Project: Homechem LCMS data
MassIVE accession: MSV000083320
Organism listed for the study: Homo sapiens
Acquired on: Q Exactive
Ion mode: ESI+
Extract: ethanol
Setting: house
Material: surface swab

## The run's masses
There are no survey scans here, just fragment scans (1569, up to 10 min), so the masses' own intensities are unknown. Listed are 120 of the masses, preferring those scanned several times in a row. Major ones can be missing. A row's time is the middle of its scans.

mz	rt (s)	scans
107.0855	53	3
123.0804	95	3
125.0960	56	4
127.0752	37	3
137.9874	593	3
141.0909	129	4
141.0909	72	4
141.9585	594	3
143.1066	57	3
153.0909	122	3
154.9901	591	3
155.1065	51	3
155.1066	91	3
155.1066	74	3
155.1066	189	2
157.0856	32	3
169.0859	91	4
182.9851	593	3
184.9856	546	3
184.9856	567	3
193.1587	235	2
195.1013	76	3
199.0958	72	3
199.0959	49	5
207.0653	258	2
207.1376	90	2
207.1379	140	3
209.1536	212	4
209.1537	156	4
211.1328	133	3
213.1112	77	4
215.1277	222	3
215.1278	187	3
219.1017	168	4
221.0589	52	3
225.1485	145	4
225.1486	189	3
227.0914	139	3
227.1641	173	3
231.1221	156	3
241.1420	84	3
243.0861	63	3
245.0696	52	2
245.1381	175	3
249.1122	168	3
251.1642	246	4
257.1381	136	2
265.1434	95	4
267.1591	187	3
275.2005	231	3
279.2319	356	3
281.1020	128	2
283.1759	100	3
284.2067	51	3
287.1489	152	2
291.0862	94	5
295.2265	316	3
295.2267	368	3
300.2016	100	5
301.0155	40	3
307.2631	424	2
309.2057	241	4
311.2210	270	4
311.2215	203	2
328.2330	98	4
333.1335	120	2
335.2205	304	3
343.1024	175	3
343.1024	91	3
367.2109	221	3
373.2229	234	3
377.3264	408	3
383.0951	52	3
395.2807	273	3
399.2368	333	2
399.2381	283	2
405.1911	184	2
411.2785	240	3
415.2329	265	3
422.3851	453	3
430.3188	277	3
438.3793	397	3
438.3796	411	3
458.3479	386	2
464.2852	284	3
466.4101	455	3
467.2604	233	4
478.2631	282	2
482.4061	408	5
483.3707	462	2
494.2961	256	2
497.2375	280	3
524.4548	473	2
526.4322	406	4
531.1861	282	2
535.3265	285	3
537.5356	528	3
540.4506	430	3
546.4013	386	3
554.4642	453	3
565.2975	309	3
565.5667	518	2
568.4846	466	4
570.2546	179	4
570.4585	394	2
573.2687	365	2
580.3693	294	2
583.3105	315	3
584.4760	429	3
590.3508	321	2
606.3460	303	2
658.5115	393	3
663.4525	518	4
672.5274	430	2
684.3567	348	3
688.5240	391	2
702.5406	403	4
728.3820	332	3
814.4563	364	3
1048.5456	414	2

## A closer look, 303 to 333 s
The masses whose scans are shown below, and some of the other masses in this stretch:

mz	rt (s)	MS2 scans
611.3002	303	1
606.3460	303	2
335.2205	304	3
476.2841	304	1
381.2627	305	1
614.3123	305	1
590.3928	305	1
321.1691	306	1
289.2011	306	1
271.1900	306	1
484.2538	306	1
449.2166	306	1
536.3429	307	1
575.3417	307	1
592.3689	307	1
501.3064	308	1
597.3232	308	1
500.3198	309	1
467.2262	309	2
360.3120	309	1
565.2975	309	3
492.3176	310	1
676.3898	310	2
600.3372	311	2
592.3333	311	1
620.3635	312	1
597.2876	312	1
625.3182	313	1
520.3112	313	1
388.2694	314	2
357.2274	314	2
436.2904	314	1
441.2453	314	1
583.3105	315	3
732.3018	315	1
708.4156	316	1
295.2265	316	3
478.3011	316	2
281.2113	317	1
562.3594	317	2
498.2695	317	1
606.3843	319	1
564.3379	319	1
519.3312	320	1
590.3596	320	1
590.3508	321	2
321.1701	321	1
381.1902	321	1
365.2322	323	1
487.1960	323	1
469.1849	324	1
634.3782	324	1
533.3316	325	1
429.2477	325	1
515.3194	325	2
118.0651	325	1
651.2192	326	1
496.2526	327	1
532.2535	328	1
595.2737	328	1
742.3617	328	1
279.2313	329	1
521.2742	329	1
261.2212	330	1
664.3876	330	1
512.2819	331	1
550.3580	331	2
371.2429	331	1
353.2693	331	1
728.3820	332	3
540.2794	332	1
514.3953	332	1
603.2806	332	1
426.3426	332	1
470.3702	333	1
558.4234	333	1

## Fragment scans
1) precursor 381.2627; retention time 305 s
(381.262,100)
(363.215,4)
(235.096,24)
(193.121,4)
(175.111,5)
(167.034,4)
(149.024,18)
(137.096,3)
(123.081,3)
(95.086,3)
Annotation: Best ion formula, uncertain: C22H37O5+. A better scan would help confirm this. Estimated probability 0.86.
Peak assignments:
m/z 381.262 C22H37O5+ precursor
m/z 193.121 C12H17O2+ (loss of C10H20O3)
m/z 175.111 C12H15O+
m/z 167.034 C8H7O4+
m/z 149.024 C8H5O3+
m/z 137.096 C9H13O+
m/z 123.081 C8H11O+
m/z 95.086 C7H11+

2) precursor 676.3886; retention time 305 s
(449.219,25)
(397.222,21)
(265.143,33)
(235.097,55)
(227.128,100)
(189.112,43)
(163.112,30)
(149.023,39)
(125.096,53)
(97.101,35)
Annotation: Fragments with one fitting formula: 163.112 C11H15O+, 125.096 C8H13O+, 97.101 C7H13+. Ranked ion formulas (unconfirmed): C33H58NO13+ 0.25. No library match.

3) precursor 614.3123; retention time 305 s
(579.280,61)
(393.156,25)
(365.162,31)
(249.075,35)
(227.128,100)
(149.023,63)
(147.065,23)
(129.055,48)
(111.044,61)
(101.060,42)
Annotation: Fragments with one fitting formula: 147.065 C6H11O4+, 129.055 C6H9O3+, 111.044 C6H7O2+, 101.060 C5H9O2+. No formula scored well. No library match.

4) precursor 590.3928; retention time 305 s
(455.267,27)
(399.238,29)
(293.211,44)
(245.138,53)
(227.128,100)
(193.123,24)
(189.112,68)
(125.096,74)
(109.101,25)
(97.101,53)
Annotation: Fragments with one fitting formula: 125.096 C8H13O+, 109.101 C8H13+, 97.101 C7H13+. No formula scored well. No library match.

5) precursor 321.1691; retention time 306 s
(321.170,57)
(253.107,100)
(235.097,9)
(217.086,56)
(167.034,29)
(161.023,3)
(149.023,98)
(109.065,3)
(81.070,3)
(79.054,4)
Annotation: Best ion formula, uncertain: C18H25O5+. Estimated probability 0.89.
Peak assignments:
m/z 321.170 C18H25O5+ precursor
m/z 253.107 C13H17O5+ (loss of C5H8)
m/z 235.097 C13H15O4+ (loss of C5H10O)
m/z 217.086 C13H13O3+ (loss of C5H12O2)
m/z 167.034 C8H7O4+ (loss of C10H18O)
m/z 149.023 C8H5O3+ (loss of C10H20O2)

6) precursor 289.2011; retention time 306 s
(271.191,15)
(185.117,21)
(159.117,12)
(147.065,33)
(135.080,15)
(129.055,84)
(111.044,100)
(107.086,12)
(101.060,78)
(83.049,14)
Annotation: Likely formula C15H28O5 ([M+H]+, ion C15H29O5+). Estimated probability 0.92.
Ranked candidates for C15H28O5 [M+H]+:
6-(9-hydroxynonoxy)-6-oxohexanoic acid, O=C(O)CCCCC(=O)OCCCCCCCCCO (0.37)
none of these (0.63)
Peak assignments:
m/z 271.191 C15H27O4+ (loss of H2O)
m/z 185.117 C10H17O3+ (loss of C5H12O2)
m/z 159.117 C12H15+
m/z 147.065 C6H11O4+ (loss of C9H18O)
m/z 135.080 C9H11O+
m/z 129.055 C6H9O3+ (loss of C9H20O2)
m/z 111.044 C6H7O2+
m/z 107.086 C8H11+
m/z 101.060 C5H9O2+ (loss of C10H20O3)
m/z 83.049 C5H7O+

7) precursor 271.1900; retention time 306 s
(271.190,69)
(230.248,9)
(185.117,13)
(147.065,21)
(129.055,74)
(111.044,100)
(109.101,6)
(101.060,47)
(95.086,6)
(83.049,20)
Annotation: Appears at about the same time as scan 6, and together they fit one molecule, C15H28O5, as [M+H]+ there and [M+H-H2O]+ here. That would make the ion C15H27O4+.
Peak assignments:
m/z 271.190 C15H27O4+ precursor
m/z 185.117 C10H17O3+ (loss of C5H10O)
m/z 147.065 C6H11O4+ (loss of C9H16)
m/z 129.055 C6H9O3+ (loss of C9H18O)
m/z 111.044 C6H7O2+ (loss of C9H20O2)
m/z 109.101 C8H13+ (loss of C7H14O4)
m/z 101.060 C5H9O2+ (loss of C10H18O2)
m/z 95.086 C7H11+ (loss of C8H16O4)
m/z 83.049 C5H7O+ (loss of C10H20O3)

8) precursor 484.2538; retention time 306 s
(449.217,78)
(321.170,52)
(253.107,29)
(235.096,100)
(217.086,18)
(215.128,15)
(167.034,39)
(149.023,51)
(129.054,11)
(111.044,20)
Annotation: Likely formula C24H34O9 ([M+NH4]+, ion C24H38NO9+). Estimated probability 0.96.
Peak assignments:
m/z 449.217 C24H33O8+ (loss of H2O + NH3)
m/z 321.170 C18H25O5+ (loss of C6H13NO4)
m/z 253.107 C13H17O5+
m/z 235.096 C13H15O4+
m/z 217.086 C13H13O3+
m/z 215.128 C11H19O4+
m/z 167.034 C8H7O4+
m/z 149.023 C8H5O3+
m/z 129.054 C6H9O3+
m/z 111.044 C6H7O2+

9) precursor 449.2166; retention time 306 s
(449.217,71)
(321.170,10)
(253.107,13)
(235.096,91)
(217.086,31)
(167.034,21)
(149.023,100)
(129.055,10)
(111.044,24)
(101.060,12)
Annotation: Elutes with scan 8, and the two masses fit one molecule, C24H34O9, as [M+NH4]+ there and [M+H-H2O]+ here. So this ion is probably C24H33O8+.
Peak assignments:
m/z 449.217 C24H33O8+ precursor
m/z 321.170 C18H25O5+ (loss of C6H8O3)
m/z 253.107 C13H17O5+ (loss of C11H16O3)
m/z 235.096 C13H15O4+
m/z 217.086 C13H13O3+
m/z 167.034 C8H7O4+
m/z 149.023 C8H5O3+
m/z 129.055 C6H9O3+
m/z 111.044 C6H7O2+
m/z 101.060 C5H9O2+

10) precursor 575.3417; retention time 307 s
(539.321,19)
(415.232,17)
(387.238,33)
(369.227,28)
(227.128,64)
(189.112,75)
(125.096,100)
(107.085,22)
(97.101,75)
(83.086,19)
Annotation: Best ion formula, uncertain: C29H51O11+.
Peak assignments:
m/z 539.321 C29H47O9+ (loss of 2 H2O)
m/z 415.232 C21H35O8+ (loss of C8H16O3)
m/z 387.238 C20H35O7+ (loss of C9H16O4)
m/z 369.227 C20H33O6+
m/z 227.128 C12H19O4+
m/z 189.112 C9H17O4+
m/z 125.096 C8H13O+
m/z 107.085 C8H11+
m/z 97.101 C7H13+
m/z 83.086 C6H11+

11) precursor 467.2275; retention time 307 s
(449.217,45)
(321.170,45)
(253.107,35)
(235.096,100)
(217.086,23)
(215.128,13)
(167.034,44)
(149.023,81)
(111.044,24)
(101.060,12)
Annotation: Elutes with scan 8, and the two masses fit one molecule, C24H34O9, as [M+NH4]+ there and [M+H]+ here. The ion is then C24H35O9+.
Peak assignments:
m/z 449.217 C24H33O8+ (loss of H2O)
m/z 321.170 C18H25O5+ (loss of C6H10O4)
m/z 253.107 C13H17O5+
m/z 235.096 C13H15O4+
m/z 217.086 C13H13O3+
m/z 215.128 C11H19O4+
m/z 167.034 C8H7O4+
m/z 149.023 C8H5O3+
m/z 111.044 C6H7O2+
m/z 101.060 C5H9O2+

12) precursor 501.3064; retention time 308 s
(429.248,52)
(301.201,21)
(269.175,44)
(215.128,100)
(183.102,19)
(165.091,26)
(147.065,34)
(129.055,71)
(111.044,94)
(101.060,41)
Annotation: Likely formula C26H44O9 ([M+H]+, ion C26H45O9+). Estimated probability 0.83.
Peak assignments:
m/z 429.248 C22H37O8+ (loss of C4H8O)
m/z 301.201 C16H29O5+
m/z 269.175 C15H25O4+
m/z 215.128 C11H19O4+
m/z 183.102 C10H15O3+
m/z 165.091 C10H13O2+
m/z 147.065 C6H11O4+
m/z 129.055 C6H9O3+
m/z 111.044 C6H7O2+
m/z 101.060 C5H9O2+

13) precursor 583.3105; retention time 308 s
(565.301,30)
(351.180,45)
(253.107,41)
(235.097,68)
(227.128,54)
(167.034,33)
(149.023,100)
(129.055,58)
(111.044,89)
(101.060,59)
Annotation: Level 4: C30H47O11+.
Peak assignments:
m/z 565.301 C30H45O10+ (loss of H2O)
m/z 351.180 C19H27O6+
m/z 253.107 C13H17O5+
m/z 235.097 C13H15O4+
m/z 227.128 C12H19O4+
m/z 167.034 C8H7O4+
m/z 149.023 C8H5O3+
m/z 129.055 C6H9O3+
m/z 111.044 C6H7O2+
m/z 101.060 C5H9O2+

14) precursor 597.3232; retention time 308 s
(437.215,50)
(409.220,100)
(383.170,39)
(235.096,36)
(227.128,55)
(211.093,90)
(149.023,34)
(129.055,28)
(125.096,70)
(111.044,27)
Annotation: Best ion formula, uncertain: C29H50NaO11+.
Peak assignments:
m/z 437.215 C21H34NaO8+ (loss of C8H16O3)
m/z 409.220 C20H34NaO7+ (loss of C9H16O4)
m/z 383.170 C19H27O8+
m/z 235.096 C13H15O4+
m/z 227.128 C12H19O4+
m/z 211.093 C9H16NaO4+
m/z 149.023 C8H5O3+
m/z 129.055 C6H9O3+
m/z 125.096 C8H13O+
m/z 111.044 C6H7O2+

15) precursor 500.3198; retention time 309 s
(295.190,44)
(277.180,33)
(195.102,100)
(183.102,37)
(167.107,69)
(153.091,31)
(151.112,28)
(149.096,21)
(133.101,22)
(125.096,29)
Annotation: Best ion formula, uncertain: C26H46NO8+. A better scan would help confirm this. Estimated probability 0.74.
Peak assignments:
m/z 295.190 C17H27O4+
m/z 277.180 C17H25O3+
m/z 195.102 C11H15O3+
m/z 183.102 C10H15O3+
m/z 167.107 C10H15O2+
m/z 153.091 C9H13O2+
m/z 151.112 C10H15O+
m/z 149.096 C10H13O+
m/z 133.101 C10H13+
m/z 125.096 C8H13O+

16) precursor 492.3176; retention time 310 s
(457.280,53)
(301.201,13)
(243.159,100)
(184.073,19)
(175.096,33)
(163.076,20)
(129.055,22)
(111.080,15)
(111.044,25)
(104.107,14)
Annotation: Mass differences fit H2O + NH3 to 457.280. Fragments with one fitting formula: 129.055 C6H9O3+, 111.080 C7H11O+, 111.044 C6H7O2+, 104.107 C5H14NO+. Ranked ion formulas (unconfirmed): C24H46NO9+ 0.47. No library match.

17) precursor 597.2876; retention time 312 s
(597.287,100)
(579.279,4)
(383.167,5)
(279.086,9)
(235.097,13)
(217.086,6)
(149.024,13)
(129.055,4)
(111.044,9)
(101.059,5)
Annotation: Likely formula C28H46O12 ([M+Na]+, ion C28H46NaO12+). Another ion of the same compound would help confirm this. Estimated probability 0.88.
Peak assignments:
m/z 597.287 C28H46NaO12+ precursor
m/z 579.279 C28H44NaO11+ (loss of H2O)
m/z 383.167 C17H28NaO8+
m/z 279.086 C14H15O6+
m/z 235.097 C13H15O4+
m/z 217.086 C13H13O3+
m/z 149.024 C8H5O3+
m/z 129.055 C6H9O3+
m/z 111.044 C6H7O2+
m/z 101.059 C5H9O2+

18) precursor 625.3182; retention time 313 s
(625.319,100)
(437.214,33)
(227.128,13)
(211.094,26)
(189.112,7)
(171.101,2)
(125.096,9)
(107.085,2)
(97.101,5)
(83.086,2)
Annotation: Best ion formula, uncertain: C30H50NaO12+.
Peak assignments:
m/z 625.319 C30H50NaO12+ precursor
m/z 437.214 C21H34NaO8+ (loss of C9H16O4)
m/z 227.128 C12H19O4+
m/z 211.094 C9H16NaO4+
m/z 189.112 C9H17O4+
m/z 171.101 C9H15O3+
m/z 125.096 C8H13O+
m/z 107.085 C8H11+
m/z 97.101 C7H13+
m/z 83.086 C6H11+

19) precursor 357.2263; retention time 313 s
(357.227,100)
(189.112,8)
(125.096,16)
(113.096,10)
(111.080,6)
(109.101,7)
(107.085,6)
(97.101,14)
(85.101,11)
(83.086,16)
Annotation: Fragments with one fitting formula: 125.096 C8H13O+, 113.096 C7H13O+, 111.080 C7H11O+, 109.101 C8H13+, 107.085 C8H11+, 97.101 C7H13+, 85.101 C6H13+, 83.086 C6H11+. No formula scored well. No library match.

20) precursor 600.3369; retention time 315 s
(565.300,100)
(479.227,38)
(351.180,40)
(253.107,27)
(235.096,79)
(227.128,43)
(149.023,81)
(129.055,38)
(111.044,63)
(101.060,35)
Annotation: Likely formula C30H46O11 ([M+NH4]+, ion C30H50NO11+). Estimated probability 0.78.
Peak assignments:
m/z 565.300 C30H45O10+ (loss of H2O + NH3)
m/z 351.180 C19H27O6+
m/z 253.107 C13H17O5+
m/z 235.096 C13H15O4+
m/z 227.128 C12H19O4+
m/z 149.023 C8H5O3+
m/z 129.055 C6H9O3+
m/z 111.044 C6H7O2+
m/z 101.060 C5H9O2+

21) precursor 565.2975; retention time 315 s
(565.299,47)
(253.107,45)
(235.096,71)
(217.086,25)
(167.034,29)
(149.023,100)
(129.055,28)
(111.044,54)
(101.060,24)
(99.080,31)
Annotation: Fragments with one fitting formula: 129.055 C6H9O3+, 111.044 C6H7O2+, 101.060 C5H9O2+, 99.080 C6H11O+. Ranked ion formulas (unconfirmed): C28H46NaO10+ 0.09. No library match.

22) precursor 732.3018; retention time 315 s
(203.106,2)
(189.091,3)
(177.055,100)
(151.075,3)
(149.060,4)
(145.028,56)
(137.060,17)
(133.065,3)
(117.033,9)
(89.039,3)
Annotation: Tentatively COc1cc(C=CC(=O)OCC(Cc2ccc(O)c(OC)c2)C(COC(=O)C=Cc2ccc(O)c(OC)c2)Cc2ccc(O)c(OC)c2)ccc1O (C40H42O12, [M+NH4]+). Estimated probability 0.65. Likely class: Dibenzylbutane lignans.
Ranked candidates for C40H42O12 [M+NH4]+:
COc1cc(C=CC(=O)OCC(Cc2ccc(O)c(OC)c2)C(COC(=O)C=Cc2ccc(O)c(OC)c2)Cc2ccc(O)c(OC)c2)ccc1O (0.65)
COc1ccc(C=CC(=O)OCC(Cc2ccc(O)c(OC)c2)C(COC(=O)C=Cc2ccc(O)c(OC)c2)Cc2ccc(O)c(OC)c2)cc1O (0.07)
none of these (0.28)
Peak assignments:
m/z 177.055 C10H9O3+
m/z 145.028 C9H5O2+
m/z 137.060 C8H9O2+
m/z 117.033 C8H5O+

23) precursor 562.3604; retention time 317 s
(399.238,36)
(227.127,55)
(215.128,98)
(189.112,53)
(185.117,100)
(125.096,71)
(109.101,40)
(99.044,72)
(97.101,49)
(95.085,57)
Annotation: Best ion formula, uncertain: C28H52NO10+. A better scan would help confirm this. Estimated probability 0.76.
Peak assignments:
m/z 399.238 C21H35O7+ (loss of C7H17NO3)
m/z 227.127 C12H19O4+
m/z 215.128 C11H19O4+
m/z 189.112 C9H17O4+
m/z 185.117 C10H17O3+
m/z 125.096 C8H13O+
m/z 109.101 C8H13+
m/z 99.044 C5H7O2+
m/z 97.101 C7H13+
m/z 95.085 C7H11+

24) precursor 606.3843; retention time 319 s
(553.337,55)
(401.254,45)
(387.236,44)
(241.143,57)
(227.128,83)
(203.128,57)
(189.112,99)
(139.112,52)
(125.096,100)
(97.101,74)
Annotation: Best ion formula, uncertain: C30H56NO11+.
Peak assignments:
m/z 553.337 C30H49O9+ (loss of 2 H2O + NH3)
m/z 401.254 C21H37O7+
m/z 387.236 C20H35O7+
m/z 241.143 C13H21O4+
m/z 227.128 C12H19O4+
m/z 203.128 C10H19O4+
m/z 189.112 C9H17O4+
m/z 139.112 C9H15O+
m/z 125.096 C8H13O+
m/z 97.101 C7H13+

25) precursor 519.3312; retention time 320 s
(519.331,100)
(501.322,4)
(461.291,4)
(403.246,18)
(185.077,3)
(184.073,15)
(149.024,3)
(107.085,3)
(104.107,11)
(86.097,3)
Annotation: Fragments with one fitting formula: 107.085 C8H11+, 104.107 C5H14NO+, 86.097 C5H12N+. Commonly read as 104.107 (choline), though other structures fit. No formula scored well. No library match.

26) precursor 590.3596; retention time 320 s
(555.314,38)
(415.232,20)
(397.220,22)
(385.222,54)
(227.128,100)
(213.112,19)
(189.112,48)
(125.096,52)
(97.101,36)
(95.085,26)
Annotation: Fragments with one fitting formula: 125.096 C8H13O+, 97.101 C7H13+, 95.085 C7H11+. No formula scored well. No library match.

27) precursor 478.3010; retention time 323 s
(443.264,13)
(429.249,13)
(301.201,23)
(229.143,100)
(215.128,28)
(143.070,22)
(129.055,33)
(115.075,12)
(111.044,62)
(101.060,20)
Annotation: Likely formula C23H40O9 ([M+NH4]+, ion C23H44NO9+). Estimated probability 0.99.
Peak assignments:
m/z 443.264 C23H39O8+ (loss of H2O + NH3)
m/z 429.249 C22H37O8+
m/z 301.201 C16H29O5+ (loss of C7H15NO4)
m/z 229.143 C12H21O4+
m/z 215.128 C11H19O4+
m/z 143.070 C7H11O3+
m/z 129.055 C6H9O3+
m/z 115.075 C6H11O2+
m/z 111.044 C6H7O2+
m/z 101.060 C5H9O2+

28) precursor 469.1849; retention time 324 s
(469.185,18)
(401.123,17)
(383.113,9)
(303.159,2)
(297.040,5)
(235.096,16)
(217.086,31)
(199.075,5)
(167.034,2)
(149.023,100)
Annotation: Best ion formula, uncertain: C26H29O8+. Estimated probability 0.58.
Peak assignments:
m/z 469.185 C26H29O8+ precursor
m/z 401.123 C21H21O8+ (loss of C5H8)
m/z 383.113 C21H19O7+ (loss of C5H10O)
m/z 297.040 C16H9O6+ (loss of C10H20O2)
m/z 235.096 C13H15O4+
m/z 217.086 C13H13O3+
m/z 199.075 C13H11O2+
m/z 149.023 C8H5O3+

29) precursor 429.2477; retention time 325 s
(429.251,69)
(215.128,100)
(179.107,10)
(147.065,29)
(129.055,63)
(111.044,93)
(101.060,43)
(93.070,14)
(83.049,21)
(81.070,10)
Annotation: Ion formula C22H37O8+; adduct and structure open. Estimated probability 0.99.
Peak assignments:
m/z 429.251 C22H37O8+ precursor
m/z 215.128 C11H19O4+
m/z 179.107 C11H15O2+
m/z 147.065 C6H11O4+
m/z 129.055 C6H9O3+
m/z 111.044 C6H7O2+
m/z 101.060 C5H9O2+
m/z 93.070 C7H9+
m/z 83.049 C5H7O+
m/z 81.070 C6H9+

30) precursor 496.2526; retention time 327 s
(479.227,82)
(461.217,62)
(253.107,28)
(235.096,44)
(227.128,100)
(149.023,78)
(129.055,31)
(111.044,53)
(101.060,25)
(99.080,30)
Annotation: Likely formula C25H34O9 ([M+NH4]+, ion C25H38NO9+). Estimated probability 0.76.
Peak assignments:
m/z 479.227 C25H35O9+ (loss of NH3)
m/z 461.217 C25H33O8+ (loss of H2O + NH3)
m/z 253.107 C13H17O5+
m/z 235.096 C13H15O4+
m/z 227.128 C12H19O4+
m/z 149.023 C8H5O3+
m/z 129.055 C6H9O3+
m/z 111.044 C6H7O2+
m/z 101.060 C5H9O2+
m/z 99.080 C6H11O+

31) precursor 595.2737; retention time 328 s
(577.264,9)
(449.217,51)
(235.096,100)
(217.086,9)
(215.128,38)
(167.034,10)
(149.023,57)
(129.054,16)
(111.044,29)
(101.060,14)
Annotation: Ranked ion formulas (unconfirmed): C30H43O12+ 0.85. The first would be C30H42O12 as [M+H]+. Assuming C30H43O12+: peaks explained: 577.264 C30H41O11+, 449.217 C24H33O8+, 235.096 C13H15O4+, 217.086 C13H13O3+, 215.128 C11H19O4+, 167.034 C8H7O4+, 149.023 C8H5O3+, 129.054 C6H9O3+, 111.044 C6H7O2+, 101.060 C5H9O2+. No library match.

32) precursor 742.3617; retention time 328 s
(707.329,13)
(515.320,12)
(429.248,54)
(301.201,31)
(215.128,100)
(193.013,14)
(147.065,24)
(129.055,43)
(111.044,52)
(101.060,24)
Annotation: Fragments with one fitting formula: 129.055 C6H9O3+, 111.044 C6H7O2+, 101.060 C5H9O2+. No formula scored well. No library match.

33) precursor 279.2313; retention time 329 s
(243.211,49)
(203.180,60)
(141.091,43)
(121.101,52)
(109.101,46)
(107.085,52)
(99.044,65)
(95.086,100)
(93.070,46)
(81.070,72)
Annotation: Ion formula C18H31O2+; adduct and structure open. Estimated probability 1.00.
Peak assignments:
m/z 243.211 C18H27+ (loss of 2 H2O)
m/z 203.180 C15H23+ (loss of C3H8O2)
m/z 141.091 C8H13O2+ (loss of C10H18)
m/z 121.101 C9H13+ (loss of C9H18O2)
m/z 109.101 C8H13+ (loss of C10H18O2)
m/z 107.085 C8H11+ (loss of C10H20O2)
m/z 99.044 C5H7O2+ (loss of C13H24)
m/z 95.086 C7H11+ (loss of C11H20O2)
m/z 93.070 C7H9+ (loss of C11H22O2)
m/z 81.070 C6H9+ (loss of C12H22O2)

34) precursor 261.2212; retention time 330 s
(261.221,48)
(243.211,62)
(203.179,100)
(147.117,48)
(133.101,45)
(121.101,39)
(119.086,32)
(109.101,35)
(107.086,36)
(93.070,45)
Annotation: Ion formula C18H29O+; adduct and structure open. Possibly formed in the source. Estimated probability 1.00.
Peak assignments:
m/z 261.221 C18H29O+ precursor
m/z 243.211 C18H27+ (loss of H2O)
m/z 203.179 C15H23+ (loss of C3H6O)
m/z 147.117 C11H15+ (loss of C7H14O)
m/z 133.101 C10H13+ (loss of C8H16O)
m/z 121.101 C9H13+ (loss of C9H16O)
m/z 119.086 C9H11+ (loss of C9H18O)
m/z 109.101 C8H13+ (loss of C10H16O)
m/z 107.086 C8H11+ (loss of C10H18O)
m/z 93.070 C7H9+ (loss of C11H20O)

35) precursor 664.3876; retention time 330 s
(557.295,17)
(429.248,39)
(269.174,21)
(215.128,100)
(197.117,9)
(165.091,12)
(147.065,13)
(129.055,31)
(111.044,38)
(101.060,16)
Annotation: Likely formula C32H54O13 ([M+NH4]+, ion C32H58NO13+). Estimated probability 0.92.
Peak assignments:
m/z 429.248 C22H37O8+
m/z 269.174 C15H25O4+
m/z 215.128 C11H19O4+
m/z 197.117 C11H17O3+
m/z 165.091 C10H13O2+
m/z 147.065 C6H11O4+
m/z 129.055 C6H9O3+
m/z 111.044 C6H7O2+
m/z 101.060 C5H9O2+

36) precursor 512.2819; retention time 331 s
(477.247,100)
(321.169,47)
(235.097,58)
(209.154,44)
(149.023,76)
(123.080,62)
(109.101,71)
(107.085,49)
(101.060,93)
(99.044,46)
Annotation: Fragments with one fitting formula: 123.080 C8H11O+, 109.101 C8H13+, 107.085 C8H11+, 101.060 C5H9O2+, 99.044 C5H7O2+. No formula scored well. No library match.

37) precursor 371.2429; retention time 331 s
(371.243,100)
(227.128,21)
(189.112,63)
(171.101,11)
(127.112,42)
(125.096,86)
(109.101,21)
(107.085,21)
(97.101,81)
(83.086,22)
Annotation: Likely formula C20H34O6 ([M+H]+, ion C20H35O6+). Estimated probability 0.81.
Peak assignments:
m/z 371.243 C20H35O6+ precursor
m/z 227.128 C12H19O4+ (loss of C8H16O2)
m/z 189.112 C9H17O4+ (loss of C11H18O2)
m/z 171.101 C9H15O3+
m/z 127.112 C8H15O+
m/z 125.096 C8H13O+
m/z 109.101 C8H13+
m/z 107.085 C8H11+
m/z 97.101 C7H13+
m/z 83.086 C6H11+

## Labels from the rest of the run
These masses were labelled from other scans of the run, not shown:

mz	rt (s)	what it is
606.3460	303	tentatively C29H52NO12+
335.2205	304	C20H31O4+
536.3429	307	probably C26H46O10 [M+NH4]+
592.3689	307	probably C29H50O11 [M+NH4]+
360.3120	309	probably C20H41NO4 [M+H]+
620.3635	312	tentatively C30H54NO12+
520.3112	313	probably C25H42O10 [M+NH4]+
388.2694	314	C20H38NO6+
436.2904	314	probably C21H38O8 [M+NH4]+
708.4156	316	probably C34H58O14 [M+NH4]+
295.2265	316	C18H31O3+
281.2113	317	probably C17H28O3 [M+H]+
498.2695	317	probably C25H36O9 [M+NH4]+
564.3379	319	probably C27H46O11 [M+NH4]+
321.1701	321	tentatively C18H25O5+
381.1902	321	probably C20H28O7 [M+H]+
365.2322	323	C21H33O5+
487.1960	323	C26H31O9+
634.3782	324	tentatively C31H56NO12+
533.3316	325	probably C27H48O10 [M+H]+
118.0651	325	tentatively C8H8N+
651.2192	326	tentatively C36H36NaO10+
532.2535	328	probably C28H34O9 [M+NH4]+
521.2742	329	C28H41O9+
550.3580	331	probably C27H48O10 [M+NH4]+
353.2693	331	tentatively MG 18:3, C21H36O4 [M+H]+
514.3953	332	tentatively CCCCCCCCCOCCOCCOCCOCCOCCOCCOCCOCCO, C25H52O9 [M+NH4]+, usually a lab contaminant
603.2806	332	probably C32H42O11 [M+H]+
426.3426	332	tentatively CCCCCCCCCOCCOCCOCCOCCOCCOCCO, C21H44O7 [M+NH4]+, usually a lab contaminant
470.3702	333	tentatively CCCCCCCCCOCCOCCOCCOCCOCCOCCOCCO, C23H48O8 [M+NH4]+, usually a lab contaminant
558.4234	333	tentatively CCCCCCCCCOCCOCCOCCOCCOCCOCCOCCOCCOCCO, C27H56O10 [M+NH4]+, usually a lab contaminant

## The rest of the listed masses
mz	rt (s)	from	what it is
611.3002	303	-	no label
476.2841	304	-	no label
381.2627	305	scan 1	tentatively C22H37O5+
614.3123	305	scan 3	no label
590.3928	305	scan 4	no label
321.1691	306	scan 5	tentatively C18H25O5+
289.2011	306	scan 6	probably C15H28O5 [M+H]+
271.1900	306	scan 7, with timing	probably [M+H-H2O]+ of the molecule that gives 289.2011 (C15H28O5)
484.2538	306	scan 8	probably C24H34O9 [M+NH4]+
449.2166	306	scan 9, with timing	probably [M+H-H2O]+ of the molecule that gives 484.2538 (C24H34O9)
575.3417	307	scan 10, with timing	probably [M+H]+ of the molecule that gives 592.3689 (C29H50O11)
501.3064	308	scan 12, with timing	probably [M+H-H2O]+ of the molecule that gives 536.3429 (C26H46O10)
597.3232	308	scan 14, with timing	probably [M+Na]+ of the molecule that gives 592.3689 (C29H50O11)
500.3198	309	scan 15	tentatively C26H46NO8+
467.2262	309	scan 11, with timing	probably [M+H]+ of the molecule that gives 484.2538 (C24H34O9)
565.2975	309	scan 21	no label
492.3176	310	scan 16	no label
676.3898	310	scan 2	no label
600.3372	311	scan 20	probably C30H46O11 [M+NH4]+
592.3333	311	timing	probably [M+NH4]+ of the molecule that gives 597.2876 (C28H46O12)
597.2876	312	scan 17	probably C28H46O12 [M+Na]+
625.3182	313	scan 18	tentatively C30H50NaO12+
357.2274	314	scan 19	no label
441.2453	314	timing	probably [M+Na]+ of the molecule that gives 436.2904 (C21H38O8)
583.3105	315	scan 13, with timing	probably [M+H]+ of the molecule that gives 600.3372 (C30H46O11)
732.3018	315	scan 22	tentatively COc1cc(C=CC(=O)OCC(Cc2ccc(O)c(OC)c2)C(COC(=O)C=Cc2ccc(O)c(OC)c2)Cc2ccc(O)c(OC)c2)ccc1O, C40H42O12 [M+NH4]+
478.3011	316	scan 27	probably C23H40O9 [M+NH4]+
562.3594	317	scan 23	tentatively C28H52NO10+
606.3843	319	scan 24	tentatively C30H56NO11+
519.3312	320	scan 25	no label
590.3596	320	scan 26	no label
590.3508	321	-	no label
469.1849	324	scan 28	tentatively C26H29O8+
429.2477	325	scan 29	C22H37O8+
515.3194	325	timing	probably [M+H-H2O]+ of the molecule that gives 533.3316 (C27H48O10)
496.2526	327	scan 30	probably C25H34O9 [M+NH4]+
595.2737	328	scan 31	no label
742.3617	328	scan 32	no label
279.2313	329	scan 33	C18H31O2+
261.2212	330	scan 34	C18H29O+
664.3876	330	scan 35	probably C32H54O13 [M+NH4]+
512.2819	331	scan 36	no label
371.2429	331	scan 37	probably C20H34O6 [M+H]+
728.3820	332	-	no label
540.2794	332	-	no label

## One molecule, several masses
- At 306 s, 2 masses probably come from one molecule, C15H28O5: 289.2011 [M+H]+ and 271.1900 [M+H-H2O]+.
- At 306 s, 3 masses probably come from one molecule, C24H34O9: 484.2538 [M+NH4]+, 467.2262 [M+H]+ and 449.2166 [M+H-H2O]+.
- At 307 s, 2 masses probably come from one molecule, C26H46O10: 536.3429 [M+NH4]+ and 501.3064 [M+H-H2O]+.
- At 307 s, 3 masses probably come from one molecule, C29H50O11: 592.3689 [M+NH4]+, 575.3417 [M+H]+ and 597.3232 [M+Na]+.
- At 311 s, 2 masses probably come from one molecule, C30H46O11: 600.3372 [M+NH4]+ and 583.3105 [M+H]+.
- At 312 s, 2 masses probably come from one molecule, C28H46O12: 597.2876 [M+Na]+ and 592.3333 [M+NH4]+.
- At 314 s, 2 masses probably come from one molecule, C21H38O8: 436.2904 [M+NH4]+ and 441.2453 [M+Na]+.
- At 325 s, 2 masses probably come from one molecule, C27H48O10: 533.3316 [M+H]+ and 515.3194 [M+H-H2O]+.